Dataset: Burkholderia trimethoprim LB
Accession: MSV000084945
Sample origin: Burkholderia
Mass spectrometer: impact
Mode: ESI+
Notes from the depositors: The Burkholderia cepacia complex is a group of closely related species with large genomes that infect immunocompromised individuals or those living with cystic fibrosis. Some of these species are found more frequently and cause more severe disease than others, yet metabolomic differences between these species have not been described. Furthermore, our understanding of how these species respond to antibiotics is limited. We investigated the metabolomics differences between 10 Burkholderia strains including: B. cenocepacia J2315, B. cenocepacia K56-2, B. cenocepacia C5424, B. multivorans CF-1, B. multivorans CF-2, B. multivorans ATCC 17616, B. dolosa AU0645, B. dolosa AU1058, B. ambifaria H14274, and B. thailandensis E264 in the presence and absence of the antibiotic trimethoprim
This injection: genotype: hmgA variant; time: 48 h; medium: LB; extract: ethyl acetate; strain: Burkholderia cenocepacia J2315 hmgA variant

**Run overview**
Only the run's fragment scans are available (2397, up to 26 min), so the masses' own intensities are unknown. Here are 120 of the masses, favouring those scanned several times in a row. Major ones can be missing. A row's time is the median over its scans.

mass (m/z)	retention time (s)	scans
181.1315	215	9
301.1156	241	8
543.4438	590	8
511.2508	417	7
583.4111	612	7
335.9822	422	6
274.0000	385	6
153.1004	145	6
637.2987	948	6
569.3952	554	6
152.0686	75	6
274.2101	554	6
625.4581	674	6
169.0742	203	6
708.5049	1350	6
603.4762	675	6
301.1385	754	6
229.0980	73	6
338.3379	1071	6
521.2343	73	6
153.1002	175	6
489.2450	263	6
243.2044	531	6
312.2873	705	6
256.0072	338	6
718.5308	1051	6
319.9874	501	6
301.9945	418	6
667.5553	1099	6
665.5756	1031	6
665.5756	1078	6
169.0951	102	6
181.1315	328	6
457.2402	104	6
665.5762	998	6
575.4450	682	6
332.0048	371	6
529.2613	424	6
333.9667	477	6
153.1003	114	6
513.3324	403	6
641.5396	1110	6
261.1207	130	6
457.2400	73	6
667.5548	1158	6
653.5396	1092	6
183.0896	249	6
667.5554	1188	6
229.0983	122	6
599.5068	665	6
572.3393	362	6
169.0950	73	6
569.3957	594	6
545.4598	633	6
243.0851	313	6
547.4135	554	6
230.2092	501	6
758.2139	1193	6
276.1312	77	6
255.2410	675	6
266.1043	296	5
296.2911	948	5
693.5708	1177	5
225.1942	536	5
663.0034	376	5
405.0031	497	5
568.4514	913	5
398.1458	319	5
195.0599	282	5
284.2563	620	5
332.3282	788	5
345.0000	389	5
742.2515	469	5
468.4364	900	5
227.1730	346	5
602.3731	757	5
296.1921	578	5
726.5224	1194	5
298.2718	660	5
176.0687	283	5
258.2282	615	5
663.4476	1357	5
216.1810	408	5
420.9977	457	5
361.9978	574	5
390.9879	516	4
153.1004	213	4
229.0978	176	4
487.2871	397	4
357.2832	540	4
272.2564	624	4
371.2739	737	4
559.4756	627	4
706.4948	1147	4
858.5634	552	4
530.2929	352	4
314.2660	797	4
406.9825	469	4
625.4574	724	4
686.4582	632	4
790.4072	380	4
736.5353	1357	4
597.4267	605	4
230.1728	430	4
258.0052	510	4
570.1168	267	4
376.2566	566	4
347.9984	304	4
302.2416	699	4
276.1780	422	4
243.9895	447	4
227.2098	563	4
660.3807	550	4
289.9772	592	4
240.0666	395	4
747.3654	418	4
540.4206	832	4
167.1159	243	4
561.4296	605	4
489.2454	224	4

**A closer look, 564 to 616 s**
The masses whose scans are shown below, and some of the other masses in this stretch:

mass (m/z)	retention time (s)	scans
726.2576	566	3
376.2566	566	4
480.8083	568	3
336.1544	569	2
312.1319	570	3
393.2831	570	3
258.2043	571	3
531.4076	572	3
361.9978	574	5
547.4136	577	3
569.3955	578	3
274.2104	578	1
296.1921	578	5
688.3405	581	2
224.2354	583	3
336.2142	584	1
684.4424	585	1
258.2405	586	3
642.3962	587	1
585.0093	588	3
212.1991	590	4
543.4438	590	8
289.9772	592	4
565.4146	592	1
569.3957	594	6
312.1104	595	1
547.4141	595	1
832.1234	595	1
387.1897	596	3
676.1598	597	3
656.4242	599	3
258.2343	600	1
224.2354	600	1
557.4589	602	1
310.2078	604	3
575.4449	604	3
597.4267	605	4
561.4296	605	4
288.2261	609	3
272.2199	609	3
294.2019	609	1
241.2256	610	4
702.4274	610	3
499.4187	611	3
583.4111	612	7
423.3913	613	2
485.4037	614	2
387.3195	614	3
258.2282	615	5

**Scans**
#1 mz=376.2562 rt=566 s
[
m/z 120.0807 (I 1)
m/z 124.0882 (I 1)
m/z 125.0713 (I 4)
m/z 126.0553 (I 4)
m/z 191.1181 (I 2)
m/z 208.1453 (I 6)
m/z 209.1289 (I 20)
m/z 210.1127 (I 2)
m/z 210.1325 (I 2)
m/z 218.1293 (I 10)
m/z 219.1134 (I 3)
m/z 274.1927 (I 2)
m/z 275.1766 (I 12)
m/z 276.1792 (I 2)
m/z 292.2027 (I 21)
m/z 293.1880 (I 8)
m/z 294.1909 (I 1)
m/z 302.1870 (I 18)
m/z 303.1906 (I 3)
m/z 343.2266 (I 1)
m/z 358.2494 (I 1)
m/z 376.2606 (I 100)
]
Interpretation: [M+H]+ of C21H33N3O3, probably CC(C)(C)C(=O)Nc1cc(NC(=O)C(C)(C)C)cc(NC(=O)C(C)(C)C)c1. Likely class: Benzene and substituted derivatives.
Peak formulas, by exact mass: m/z 376.2606 C21H34N3O3+ (precursor); m/z 302.1870 C17H24N3O2+ (C4H10O lost); m/z 292.2027 C16H26N3O2+ (*Nc1cc(NC(=O)C(C)(C)C)cc(NC(=O)C(C)(C)C)c1); m/z 275.1766 C16H23N2O2+ (*c1cc(NC(=O)C(C)(C)C)cc(NC(=O)C(C)(C)C)c1); m/z 219.1134 C12H15N2O2+; m/z 218.1293 C12H16N3O+; m/z 210.1127 C11H16NO3+; m/z 209.1289 C11H17N2O2+; m/z 191.1181 C11H15N2O+; m/z 126.0553 C6H8NO2+; m/z 125.0713 C6H9N2O+
Candidates for C21H33N3O3 [M+H]+, with the chance of each: CC(C)(C)C(=O)Nc1cc(NC(=O)C(C)(C)C)cc(NC(=O)C(C)(C)C)c1 (0.71); something else (0.29)

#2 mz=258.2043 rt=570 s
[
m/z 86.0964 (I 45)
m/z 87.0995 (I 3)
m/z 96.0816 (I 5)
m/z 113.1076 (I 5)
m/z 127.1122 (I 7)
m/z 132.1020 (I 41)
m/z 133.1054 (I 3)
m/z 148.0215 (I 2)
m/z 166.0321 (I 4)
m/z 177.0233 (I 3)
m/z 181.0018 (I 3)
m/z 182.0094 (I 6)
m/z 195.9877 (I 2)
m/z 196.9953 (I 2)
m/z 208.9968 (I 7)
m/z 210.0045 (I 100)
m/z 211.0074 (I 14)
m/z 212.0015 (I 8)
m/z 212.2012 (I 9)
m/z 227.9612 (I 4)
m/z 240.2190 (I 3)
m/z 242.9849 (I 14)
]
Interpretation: C14H28NO3+; most likely C14H27NO3 as [M+H]+. No structure assigned.

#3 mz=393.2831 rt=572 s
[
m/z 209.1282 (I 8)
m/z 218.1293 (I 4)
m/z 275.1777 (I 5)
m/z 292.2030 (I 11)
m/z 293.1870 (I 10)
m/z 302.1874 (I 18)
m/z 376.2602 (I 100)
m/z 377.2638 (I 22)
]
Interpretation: Appears at about the same time as scan 1, and together they fit one molecule, C21H33N3O3, as [M+H]+ there and [M+NH4]+ here. [M+NH4]+ of C21H33N3O3; best candidate, uncertain: CC(C)(C)C(=O)Nc1cc(NC(=O)C(C)(C)C)cc(NC(=O)C(C)(C)C)c1.
Peak formulas, by exact mass: m/z 376.2602 C21H34N3O3+ (NH3 lost); m/z 302.1874 C19H26O3+•; m/z 293.1870 C16H25N2O3+; m/z 209.1282 C11H17N2O2+
Candidates for C21H33N3O3 [M+NH4]+, with the chance of each: CC(C)(C)C(=O)Nc1cc(NC(=O)C(C)(C)C)cc(NC(=O)C(C)(C)C)c1 (0.67); N-[3,5-bis(2-methylbutanoylamino)phenyl]-2-methylbutanamide, CCC(C)C(=O)Nc1cc(NC(=O)C(C)CC)cc(NC(=O)C(C)CC)c1 (0.05); something else (0.28)

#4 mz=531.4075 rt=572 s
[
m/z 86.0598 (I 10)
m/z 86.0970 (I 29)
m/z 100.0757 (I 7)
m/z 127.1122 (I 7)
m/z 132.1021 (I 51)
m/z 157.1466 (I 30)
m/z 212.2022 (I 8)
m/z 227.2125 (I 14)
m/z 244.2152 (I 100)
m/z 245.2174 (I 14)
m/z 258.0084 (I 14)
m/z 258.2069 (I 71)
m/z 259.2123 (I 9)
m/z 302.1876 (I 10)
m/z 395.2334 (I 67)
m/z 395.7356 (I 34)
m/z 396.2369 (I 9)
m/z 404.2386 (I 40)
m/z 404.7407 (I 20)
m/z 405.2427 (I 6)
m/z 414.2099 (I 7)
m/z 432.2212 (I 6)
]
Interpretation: Small ions: 132.1021 C6H14NO2+, 127.1122 C8H15O+, 86.0970 C5H12N+, 86.0598 C4H8NO+. Often a marker: 86.0970 (leucine or isoleucine immonium); isomers are possible. No formula scored well. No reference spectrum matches.

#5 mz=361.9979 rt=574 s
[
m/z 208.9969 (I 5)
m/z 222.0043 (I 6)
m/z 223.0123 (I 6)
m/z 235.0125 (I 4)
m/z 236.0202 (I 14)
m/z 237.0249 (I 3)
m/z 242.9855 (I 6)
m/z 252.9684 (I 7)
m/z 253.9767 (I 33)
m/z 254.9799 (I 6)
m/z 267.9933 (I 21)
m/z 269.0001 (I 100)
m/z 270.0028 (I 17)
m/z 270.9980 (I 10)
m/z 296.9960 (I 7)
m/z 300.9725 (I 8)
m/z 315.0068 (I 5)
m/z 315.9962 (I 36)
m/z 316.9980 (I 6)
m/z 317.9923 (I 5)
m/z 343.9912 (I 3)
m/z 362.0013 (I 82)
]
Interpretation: Likely metal adduct ion.

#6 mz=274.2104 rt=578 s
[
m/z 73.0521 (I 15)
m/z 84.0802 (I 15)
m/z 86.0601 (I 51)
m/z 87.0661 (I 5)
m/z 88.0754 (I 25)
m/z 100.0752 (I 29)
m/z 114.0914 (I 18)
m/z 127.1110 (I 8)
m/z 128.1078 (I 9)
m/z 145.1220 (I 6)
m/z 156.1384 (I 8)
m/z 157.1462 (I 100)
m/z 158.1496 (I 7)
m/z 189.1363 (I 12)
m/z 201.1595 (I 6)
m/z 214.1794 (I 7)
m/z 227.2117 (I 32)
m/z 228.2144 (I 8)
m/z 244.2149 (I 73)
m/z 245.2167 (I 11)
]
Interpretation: [M+H]+, C13H27N3O3, CCCCCCCC(=O)NCC(C(C)C)[N+]([O-])=NO, Fragin [level 2].
Peak formulas, by exact mass: m/z 214.1794 C12H24NO2+ (CH4N2O lost); m/z 201.1595 C10H21N2O2+ (C3H7NO lost); m/z 156.1384 C9H18NO+ (*CNC(=O)CCCCCCC); m/z 145.1220 C8H17O2+; m/z 128.1078 C7H14NO+; m/z 127.1110 C8H15O+ (*C(=O)CCCCCCC); m/z 114.0914 C6H12NO+; m/z 100.0752 C5H10NO+; m/z 88.0754 C4H10NO+; m/z 86.0601 C4H8NO+; m/z 84.0802 C5H10N+

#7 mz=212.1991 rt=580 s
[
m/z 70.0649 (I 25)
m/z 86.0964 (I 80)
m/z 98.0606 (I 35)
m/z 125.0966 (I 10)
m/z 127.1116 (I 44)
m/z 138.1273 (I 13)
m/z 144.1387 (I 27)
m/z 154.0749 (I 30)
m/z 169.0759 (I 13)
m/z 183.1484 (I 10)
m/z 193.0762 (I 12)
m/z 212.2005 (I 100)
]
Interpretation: The ion is C13H26NO+.
Peak formulas, by exact mass: m/z 212.2005 C13H26NO+ (precursor); m/z 144.1387 C8H18NO+ (C5H8 lost); m/z 138.1273 C9H16N+ (C4H10O lost); m/z 127.1116 C8H15O+ (C5H11N lost); m/z 125.0966 C8H13O+ (C5H13N lost); m/z 98.0606 C5H8NO+; m/z 86.0964 C5H12N+; m/z 70.0649 C4H8N+

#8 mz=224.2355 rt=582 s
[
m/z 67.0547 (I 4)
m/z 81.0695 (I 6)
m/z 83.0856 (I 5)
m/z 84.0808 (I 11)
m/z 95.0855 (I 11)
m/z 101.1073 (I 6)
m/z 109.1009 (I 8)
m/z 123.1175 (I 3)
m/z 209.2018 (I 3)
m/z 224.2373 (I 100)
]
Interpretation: The ion is C15H30N+.
Peak formulas, by exact mass: m/z 224.2373 C15H30N+ (precursor); m/z 123.1175 C9H15+; m/z 109.1009 C8H13+; m/z 95.0855 C7H11+; m/z 84.0808 C5H10N+; m/z 83.0856 C6H11+; m/z 81.0695 C6H9+; m/z 67.0547 C5H7+

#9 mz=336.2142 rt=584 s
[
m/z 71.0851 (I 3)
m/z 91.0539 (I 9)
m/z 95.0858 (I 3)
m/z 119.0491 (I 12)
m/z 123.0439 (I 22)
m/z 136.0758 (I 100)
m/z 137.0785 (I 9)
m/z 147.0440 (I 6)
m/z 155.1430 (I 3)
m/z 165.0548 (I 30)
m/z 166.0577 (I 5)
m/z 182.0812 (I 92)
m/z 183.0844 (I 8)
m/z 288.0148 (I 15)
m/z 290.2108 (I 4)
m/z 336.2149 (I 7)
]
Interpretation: C19H29NO4, seen as [M+H]+. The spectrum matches C10:0 N-Acyl Tyrosine, O=C(O)C(Cc1ccc(O)cc1)NC(=O)CCCCCCCCC (MSI level 2). A positional isomer or stereoisomer could give the same spectrum.
Peak formulas, by exact mass: m/z 336.2149 C19H30NO4+ (precursor); m/z 290.2108 C18H28NO2+ (CH2O2 lost); m/z 182.0812 C9H12NO3+ (*NC(Cc1ccc(O)cc1)C(=O)O); m/z 165.0548 C9H9O3+ (*C(Cc1ccc(O)cc1)C(=O)O); m/z 155.1430 C10H19O+ (*C(=O)CCCCCCCCC); m/z 147.0440 C9H7O2+; m/z 136.0758 C8H10NO+ tyrosine immonium; m/z 123.0439 C7H7O2+; m/z 119.0491 C8H7O+; m/z 95.0858 C7H11+; m/z 91.0539 C7H7+ benzyl/tropylium; m/z 71.0851 C5H11+ (*CCCCC)

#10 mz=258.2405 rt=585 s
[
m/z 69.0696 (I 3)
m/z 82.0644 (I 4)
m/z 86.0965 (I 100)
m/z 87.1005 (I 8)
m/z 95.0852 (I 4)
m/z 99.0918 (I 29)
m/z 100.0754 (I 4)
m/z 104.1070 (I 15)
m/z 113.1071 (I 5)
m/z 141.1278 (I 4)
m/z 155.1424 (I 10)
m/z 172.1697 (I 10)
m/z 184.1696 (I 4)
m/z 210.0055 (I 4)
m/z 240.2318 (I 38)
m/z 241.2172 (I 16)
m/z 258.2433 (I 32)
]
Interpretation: C15H32NO2+; most likely C15H31NO2 as [M+H]+. No structure assigned.
Peak formulas, by exact mass: m/z 258.2433 C15H32NO2+ (precursor); m/z 241.2172 C15H29O2+ (NH3 lost); m/z 240.2318 C15H30NO+ (H2O lost); m/z 184.1696 C11H22NO+ (C4H10O lost); m/z 172.1697 C10H22NO+ (C5H10O lost); m/z 155.1424 C10H19O+; m/z 141.1278 C9H17O+; m/z 104.1070 C5H14NO+; m/z 86.0965 C5H12N+
Candidates for C15H31NO2 [M+H]+, with the chance of each: N-(4-hydroxypentyl)decanamide, CCCCCCCCCC(=O)NCCCC(C)O (0.08); N-(2-hydroxypentyl)decanamide, CCCCCCCCCC(=O)NCC(O)CCC (0.03); N-(5-hydroxypentyl)decanamide, CCCCCCCCCC(=O)NCCCCCO (0.03); something else (0.86)

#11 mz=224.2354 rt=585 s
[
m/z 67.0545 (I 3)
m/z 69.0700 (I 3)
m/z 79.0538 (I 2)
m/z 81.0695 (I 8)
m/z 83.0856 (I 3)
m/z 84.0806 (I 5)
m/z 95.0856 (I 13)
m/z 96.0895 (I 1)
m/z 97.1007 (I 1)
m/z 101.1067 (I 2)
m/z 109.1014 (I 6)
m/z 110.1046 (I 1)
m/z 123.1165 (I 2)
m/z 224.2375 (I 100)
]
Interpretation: The ion is C15H30N+.
Peak formulas, by exact mass: m/z 224.2375 C15H30N+ (precursor); m/z 123.1165 C9H15+; m/z 109.1014 C8H13+; m/z 97.1007 C7H13+; m/z 95.0856 C7H11+; m/z 84.0806 C5H10N+; m/z 83.0856 C6H11+; m/z 81.0695 C6H9+; m/z 79.0538 C6H7+; m/z 69.0700 C5H9+; m/z 67.0545 C5H7+

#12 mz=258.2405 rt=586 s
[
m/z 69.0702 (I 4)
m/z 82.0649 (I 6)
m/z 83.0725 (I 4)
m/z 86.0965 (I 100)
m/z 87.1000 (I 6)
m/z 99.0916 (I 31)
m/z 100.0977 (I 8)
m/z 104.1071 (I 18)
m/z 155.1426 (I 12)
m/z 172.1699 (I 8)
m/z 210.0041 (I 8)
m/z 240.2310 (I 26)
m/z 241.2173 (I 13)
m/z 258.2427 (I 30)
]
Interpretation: C15H32NO2+; most likely C15H31NO2 as [M+H]+. No structure assigned.
Peak formulas, by exact mass: m/z 258.2427 C15H32NO2+ (precursor); m/z 241.2173 C15H29O2+ (NH3 lost); m/z 240.2310 C15H30NO+ (H2O lost); m/z 172.1699 C10H22NO+ (C5H10O lost); m/z 155.1426 C10H19O+; m/z 104.1071 C5H14NO+; m/z 86.0965 C5H12N+; m/z 82.0649 C5H8N+; m/z 69.0702 C5H9+
Candidates for C15H31NO2 [M+H]+, with the chance of each: N-(4-hydroxypentyl)decanamide, CCCCCCCCCC(=O)NCCCC(C)O (0.08); N-(2-hydroxypentyl)decanamide, CCCCCCCCCC(=O)NCC(O)CCC (0.03); N-(5-hydroxypentyl)decanamide, CCCCCCCCCC(=O)NCCCCCO (0.03); something else (0.86)

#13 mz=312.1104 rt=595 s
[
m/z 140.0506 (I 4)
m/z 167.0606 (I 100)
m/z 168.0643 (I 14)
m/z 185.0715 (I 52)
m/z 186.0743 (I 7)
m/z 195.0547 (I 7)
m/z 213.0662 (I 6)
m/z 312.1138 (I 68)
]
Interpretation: C20H14N3O+; most likely C20H13N3O as [M+H]+. No structure assigned.
Peak formulas, by exact mass: m/z 312.1138 C20H14N3O+ (precursor); m/z 195.0547 C12H7N2O+; m/z 185.0715 C11H9N2O+; m/z 167.0606 C11H7N2+
Candidates for C20H13N3O [M+H]+, with the chance of each: (1H-Indol-3-yl)(9H-pyrido[3,4-b]indol-1-yl)methanone, O=C(c1c[nH]c2ccccc12)c1nccc2c1[nH]c1ccccc12 (0.50); Marinoquinoline F, O=C(c1c[nH]c2ccccc12)c1nc2ccccc2c2cc[nH]c12 (0.12); something else (0.38)

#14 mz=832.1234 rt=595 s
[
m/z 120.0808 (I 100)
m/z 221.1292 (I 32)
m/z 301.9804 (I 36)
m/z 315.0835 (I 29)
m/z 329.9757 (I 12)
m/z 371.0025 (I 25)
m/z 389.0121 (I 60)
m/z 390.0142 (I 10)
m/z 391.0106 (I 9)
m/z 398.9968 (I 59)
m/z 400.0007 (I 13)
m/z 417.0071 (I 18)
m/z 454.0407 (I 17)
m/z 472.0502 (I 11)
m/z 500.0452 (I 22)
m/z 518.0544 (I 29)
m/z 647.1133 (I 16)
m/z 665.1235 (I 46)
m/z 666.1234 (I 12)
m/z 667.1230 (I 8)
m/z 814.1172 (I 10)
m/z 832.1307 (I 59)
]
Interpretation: Losses from the precursor: H2O to 814.1172. Small ions: 120.0808 C8H10N+. Often a marker: 120.0808 (phenylalanine immonium); isomers are possible. No formula scored well. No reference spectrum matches.

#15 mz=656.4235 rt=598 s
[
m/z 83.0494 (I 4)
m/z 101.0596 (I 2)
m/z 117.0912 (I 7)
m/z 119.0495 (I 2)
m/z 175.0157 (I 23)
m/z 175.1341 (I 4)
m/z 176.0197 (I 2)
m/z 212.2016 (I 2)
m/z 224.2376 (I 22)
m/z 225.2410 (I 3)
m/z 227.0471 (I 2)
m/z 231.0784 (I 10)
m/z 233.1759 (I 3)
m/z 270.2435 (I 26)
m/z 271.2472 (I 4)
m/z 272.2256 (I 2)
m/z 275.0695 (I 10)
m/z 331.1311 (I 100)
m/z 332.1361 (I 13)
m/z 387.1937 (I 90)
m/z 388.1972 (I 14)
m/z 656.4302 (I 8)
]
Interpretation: Small ions: 117.0912 C6H13O2+. Candidate ion formulas, none certain: C35H63NO8P+ 0.47. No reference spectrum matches.

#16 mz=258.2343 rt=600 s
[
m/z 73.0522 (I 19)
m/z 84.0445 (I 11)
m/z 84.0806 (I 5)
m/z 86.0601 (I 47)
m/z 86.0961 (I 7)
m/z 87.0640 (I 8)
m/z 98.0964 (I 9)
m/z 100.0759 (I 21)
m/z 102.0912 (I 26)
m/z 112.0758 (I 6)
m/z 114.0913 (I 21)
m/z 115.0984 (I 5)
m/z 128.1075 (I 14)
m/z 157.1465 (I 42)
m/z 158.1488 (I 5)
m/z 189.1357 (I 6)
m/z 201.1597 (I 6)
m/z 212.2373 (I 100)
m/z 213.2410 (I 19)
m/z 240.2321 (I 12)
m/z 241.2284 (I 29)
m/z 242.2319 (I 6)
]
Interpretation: No formula scored well. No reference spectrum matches.

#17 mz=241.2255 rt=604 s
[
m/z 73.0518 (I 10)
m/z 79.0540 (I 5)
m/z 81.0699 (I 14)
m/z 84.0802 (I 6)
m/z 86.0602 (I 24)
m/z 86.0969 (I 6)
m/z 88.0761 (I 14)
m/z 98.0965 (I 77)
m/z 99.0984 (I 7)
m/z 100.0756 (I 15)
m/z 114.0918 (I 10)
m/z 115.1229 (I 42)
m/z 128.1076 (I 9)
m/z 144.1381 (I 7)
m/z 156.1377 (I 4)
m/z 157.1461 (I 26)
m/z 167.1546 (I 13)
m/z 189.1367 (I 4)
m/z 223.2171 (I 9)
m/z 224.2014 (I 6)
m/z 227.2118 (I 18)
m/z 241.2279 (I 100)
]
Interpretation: Ion formula probably C14H29N2O+.
Peak formulas, by exact mass: m/z 241.2279 C14H29N2O+ (precursor); m/z 227.2118 C13H27N2O+ (CH2 lost); m/z 224.2014 C14H26NO+ (NH3 lost); m/z 223.2171 C14H27N2+ (H2O lost); m/z 167.1546 C10H19N2+ (C4H10O lost); m/z 156.1377 C9H18NO+ (C5H11N lost); m/z 144.1381 C8H18NO+ (C6H11N lost); m/z 128.1076 C7H14NO+; m/z 115.1229 C6H15N2+; m/z 114.0918 C6H12NO+; m/z 100.0756 C5H10NO+; m/z 98.0965 C6H12N+; m/z 88.0761 C4H10NO+; m/z 86.0969 C5H12N+; m/z 86.0602 C4H8NO+; m/z 84.0802 C5H10N+; m/z 81.0699 C6H9+; m/z 79.0540 C6H7+

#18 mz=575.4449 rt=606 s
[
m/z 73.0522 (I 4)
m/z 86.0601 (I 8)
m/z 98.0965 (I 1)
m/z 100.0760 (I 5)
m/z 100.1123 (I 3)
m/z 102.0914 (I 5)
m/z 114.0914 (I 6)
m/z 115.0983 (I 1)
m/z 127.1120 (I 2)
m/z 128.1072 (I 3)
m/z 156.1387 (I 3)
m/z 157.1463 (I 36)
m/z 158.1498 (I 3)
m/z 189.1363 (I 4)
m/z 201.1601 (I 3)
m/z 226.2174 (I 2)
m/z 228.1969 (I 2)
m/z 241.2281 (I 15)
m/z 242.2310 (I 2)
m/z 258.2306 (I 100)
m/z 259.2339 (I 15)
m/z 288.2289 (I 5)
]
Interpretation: Ion formula probably C28H59N6O6+. This ion alone may not settle the call.
Peak formulas, by exact mass: m/z 288.2289 C14H30N3O3+; m/z 241.2281 C14H29N2O+; m/z 114.0914 C6H12NO+; m/z 102.0914 C5H12NO+; m/z 100.0760 C5H10NO+; m/z 86.0601 C4H8NO+

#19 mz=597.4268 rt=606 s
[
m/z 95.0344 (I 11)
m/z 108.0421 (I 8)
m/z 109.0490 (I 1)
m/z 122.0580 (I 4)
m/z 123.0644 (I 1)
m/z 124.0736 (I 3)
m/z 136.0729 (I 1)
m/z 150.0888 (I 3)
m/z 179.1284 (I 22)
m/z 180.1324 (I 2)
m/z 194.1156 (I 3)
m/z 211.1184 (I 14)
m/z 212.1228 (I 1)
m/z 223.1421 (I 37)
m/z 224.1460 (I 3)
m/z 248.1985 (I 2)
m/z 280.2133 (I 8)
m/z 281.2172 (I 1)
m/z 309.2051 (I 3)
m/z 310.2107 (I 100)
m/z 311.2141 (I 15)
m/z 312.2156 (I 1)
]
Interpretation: Ion formula probably C28H58N6NaO6+. This ion alone may not settle the call.
Peak formulas, by exact mass: m/z 223.1421 C10H20N2NaO2+; m/z 122.0580 C5H9NNaO+; m/z 108.0421 C4H7NNaO+

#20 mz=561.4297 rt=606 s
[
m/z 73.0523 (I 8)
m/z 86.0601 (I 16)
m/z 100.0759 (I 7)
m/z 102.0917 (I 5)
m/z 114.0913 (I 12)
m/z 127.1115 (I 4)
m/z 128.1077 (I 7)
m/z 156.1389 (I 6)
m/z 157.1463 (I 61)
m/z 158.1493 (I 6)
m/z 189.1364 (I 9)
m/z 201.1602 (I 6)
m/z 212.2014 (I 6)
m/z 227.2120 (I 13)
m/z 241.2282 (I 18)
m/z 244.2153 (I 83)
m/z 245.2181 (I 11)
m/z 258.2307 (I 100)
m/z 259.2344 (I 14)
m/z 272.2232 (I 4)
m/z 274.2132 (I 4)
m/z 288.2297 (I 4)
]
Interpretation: Small ions: 156.1389 C9H18NO+, 128.1077 C7H14NO+, 102.0917 C5H12NO+, 100.0759 C5H10NO+, 86.0601 C4H8NO+. No formula scored well. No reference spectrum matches.

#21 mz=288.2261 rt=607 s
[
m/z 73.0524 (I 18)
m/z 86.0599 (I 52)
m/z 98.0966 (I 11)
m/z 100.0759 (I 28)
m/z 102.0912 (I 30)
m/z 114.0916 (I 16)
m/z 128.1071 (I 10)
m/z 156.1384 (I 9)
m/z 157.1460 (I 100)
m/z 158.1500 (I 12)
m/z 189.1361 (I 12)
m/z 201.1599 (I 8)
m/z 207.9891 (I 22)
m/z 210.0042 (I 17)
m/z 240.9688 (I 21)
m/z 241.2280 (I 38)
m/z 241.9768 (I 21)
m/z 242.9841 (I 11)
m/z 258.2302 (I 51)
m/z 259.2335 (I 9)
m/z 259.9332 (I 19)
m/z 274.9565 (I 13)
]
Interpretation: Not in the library, but it fragments like Fragin (CCCCCCCC(=O)NCC(C(C)C)[N+]([O-])=NO) offset by +14.0157 = +CH2. Formula C14H29N3O3, [M+H]+. Reads as one more CH2 (methylated form or homolog). The formula is firmer than the structure.
Peak formulas, by exact mass: m/z 201.1599 C10H21N2O2+ (C4H9NO lost); m/z 156.1384 C9H18NO+; m/z 128.1071 C7H14NO+; m/z 114.0916 C6H12NO+; m/z 102.0912 C5H12NO+; m/z 100.0759 C5H10NO+; m/z 98.0966 C6H12N+; m/z 86.0599 C4H8NO+

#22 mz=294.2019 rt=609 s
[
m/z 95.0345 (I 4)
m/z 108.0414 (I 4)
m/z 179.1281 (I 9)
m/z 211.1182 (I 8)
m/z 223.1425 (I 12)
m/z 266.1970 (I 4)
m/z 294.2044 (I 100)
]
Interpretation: C15H29NNaO3+; most likely C15H29NO3 as [M+Na]+. No structure assigned. This ion alone may not settle the call.
Peak formulas, by exact mass: m/z 294.2044 C15H29NNaO3+ (precursor); m/z 108.0414 C4H7NNaO+

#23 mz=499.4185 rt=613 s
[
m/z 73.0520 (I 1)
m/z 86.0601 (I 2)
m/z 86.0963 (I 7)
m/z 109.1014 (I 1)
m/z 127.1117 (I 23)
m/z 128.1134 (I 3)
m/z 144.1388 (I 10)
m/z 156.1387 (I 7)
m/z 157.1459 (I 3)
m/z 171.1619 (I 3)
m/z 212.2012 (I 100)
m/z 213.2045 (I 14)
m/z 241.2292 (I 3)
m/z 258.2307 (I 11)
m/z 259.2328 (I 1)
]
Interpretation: Small ions: 156.1387 C9H18NO+, 144.1388 C8H18NO+, 86.0963 C5H12N+. Candidate ion formulas, none certain: C27H55N4O4+ 0.23. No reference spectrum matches.

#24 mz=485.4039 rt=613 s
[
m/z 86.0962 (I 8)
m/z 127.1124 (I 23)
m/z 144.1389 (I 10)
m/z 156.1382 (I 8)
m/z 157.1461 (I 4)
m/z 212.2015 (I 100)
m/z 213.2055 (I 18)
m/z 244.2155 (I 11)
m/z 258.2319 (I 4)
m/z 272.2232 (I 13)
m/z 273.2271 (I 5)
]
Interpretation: Small ions: 144.1389 C8H18NO+, 127.1124 C8H15O+, 86.0962 C5H12N+. Candidate ion formulas, none certain: C31H53N2O2+ 0.15. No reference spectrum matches.

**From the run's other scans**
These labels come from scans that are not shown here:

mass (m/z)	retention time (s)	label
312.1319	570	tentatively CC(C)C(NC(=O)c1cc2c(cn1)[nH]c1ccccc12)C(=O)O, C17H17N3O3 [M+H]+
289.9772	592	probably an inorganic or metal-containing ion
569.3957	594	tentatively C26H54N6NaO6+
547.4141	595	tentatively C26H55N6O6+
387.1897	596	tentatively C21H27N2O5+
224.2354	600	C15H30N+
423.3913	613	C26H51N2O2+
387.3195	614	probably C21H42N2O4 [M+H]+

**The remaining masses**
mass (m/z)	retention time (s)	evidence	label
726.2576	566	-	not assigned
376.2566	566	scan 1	likely CC(C)(C)C(=O)Nc1cc(NC(=O)C(C)(C)C)cc(NC(=O)C(C)(C)C)c1, C21H33N3O3 [M+H]+, usually a lab contaminant
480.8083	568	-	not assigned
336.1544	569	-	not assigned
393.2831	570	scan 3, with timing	probably [M+NH4]+ of the molecule that gives 376.2566 (C21H33N3O3), usually a lab contaminant
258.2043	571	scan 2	probably C14H27NO3 [M+H]+
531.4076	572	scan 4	not assigned
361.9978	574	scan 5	probably a metal adduct ion
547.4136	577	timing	probably [2M+H]+ of the molecule that gives 274.2104 (putatively Fragin)
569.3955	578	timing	probably [2M+Na]+ of the molecule that gives 274.2104 (putatively Fragin)
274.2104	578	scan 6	putatively Fragin, C13H27N3O3 [M+H]+
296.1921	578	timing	probably [M+Na]+ of the molecule that gives 274.2104 (putatively Fragin)
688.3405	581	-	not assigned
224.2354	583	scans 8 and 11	C15H30N+
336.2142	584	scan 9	putatively C10:0 N-Acyl Tyrosine, C19H29NO4 [M+H]+
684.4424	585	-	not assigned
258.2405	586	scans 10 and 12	probably C15H31NO2 [M+H]+
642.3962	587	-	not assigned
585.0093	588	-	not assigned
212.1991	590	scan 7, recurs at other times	C13H26NO+ (perhaps background, or a peak's tail)
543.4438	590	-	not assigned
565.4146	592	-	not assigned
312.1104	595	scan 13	probably C20H13N3O [M+H]+
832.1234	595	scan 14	not assigned
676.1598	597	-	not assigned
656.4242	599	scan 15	not assigned
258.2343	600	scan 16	not assigned
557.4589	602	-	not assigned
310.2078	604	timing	probably [M+Na]+ of the molecule that gives 288.2261 (C14H29N3O3)
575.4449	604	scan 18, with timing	probably [2M+H]+ of the molecule that gives 288.2261 (C14H29N3O3)
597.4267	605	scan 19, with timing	probably [2M+Na]+ of the molecule that gives 288.2261 (C14H29N3O3)
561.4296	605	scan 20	not assigned
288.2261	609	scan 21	probably C14H29N3O3 [M+H]+
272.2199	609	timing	probably [M+H]+ of the molecule that gives 294.2019 (C15H29NO3)
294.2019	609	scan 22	probably C15H29NO3 [M+Na]+
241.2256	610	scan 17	tentatively C14H29N2O+
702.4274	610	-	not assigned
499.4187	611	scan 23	not assigned
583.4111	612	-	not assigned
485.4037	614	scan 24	not assigned
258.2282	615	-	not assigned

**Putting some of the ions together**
- At 566 s, 2 masses probably come from one molecule, likely CC(C)(C)C(=O)Nc1cc(NC(=O)C(C)(C)C)cc(NC(=O)C(C)(C)C)c1 (C21H33N3O3), usually a lab contaminant: 376.2566 [M+H]+ and 393.2831 [M+NH4]+.
- At 578 s, 4 masses probably come from one molecule, putatively Fragin (C13H27N3O3): 274.2104 [M+H]+, 296.1921 [M+Na]+, 547.4136 [2M+H]+ and 569.3955 [2M+Na]+.
- At 609 s, 4 masses probably come from one molecule, C14H29N3O3: 288.2261 [M+H]+, 310.2078 [M+Na]+, 575.4449 [2M+H]+ and 597.4267 [2M+Na]+.
- At 609 s, 2 masses probably come from one molecule, C15H29NO3: 294.2019 [M+Na]+ and 272.2199 [M+H]+.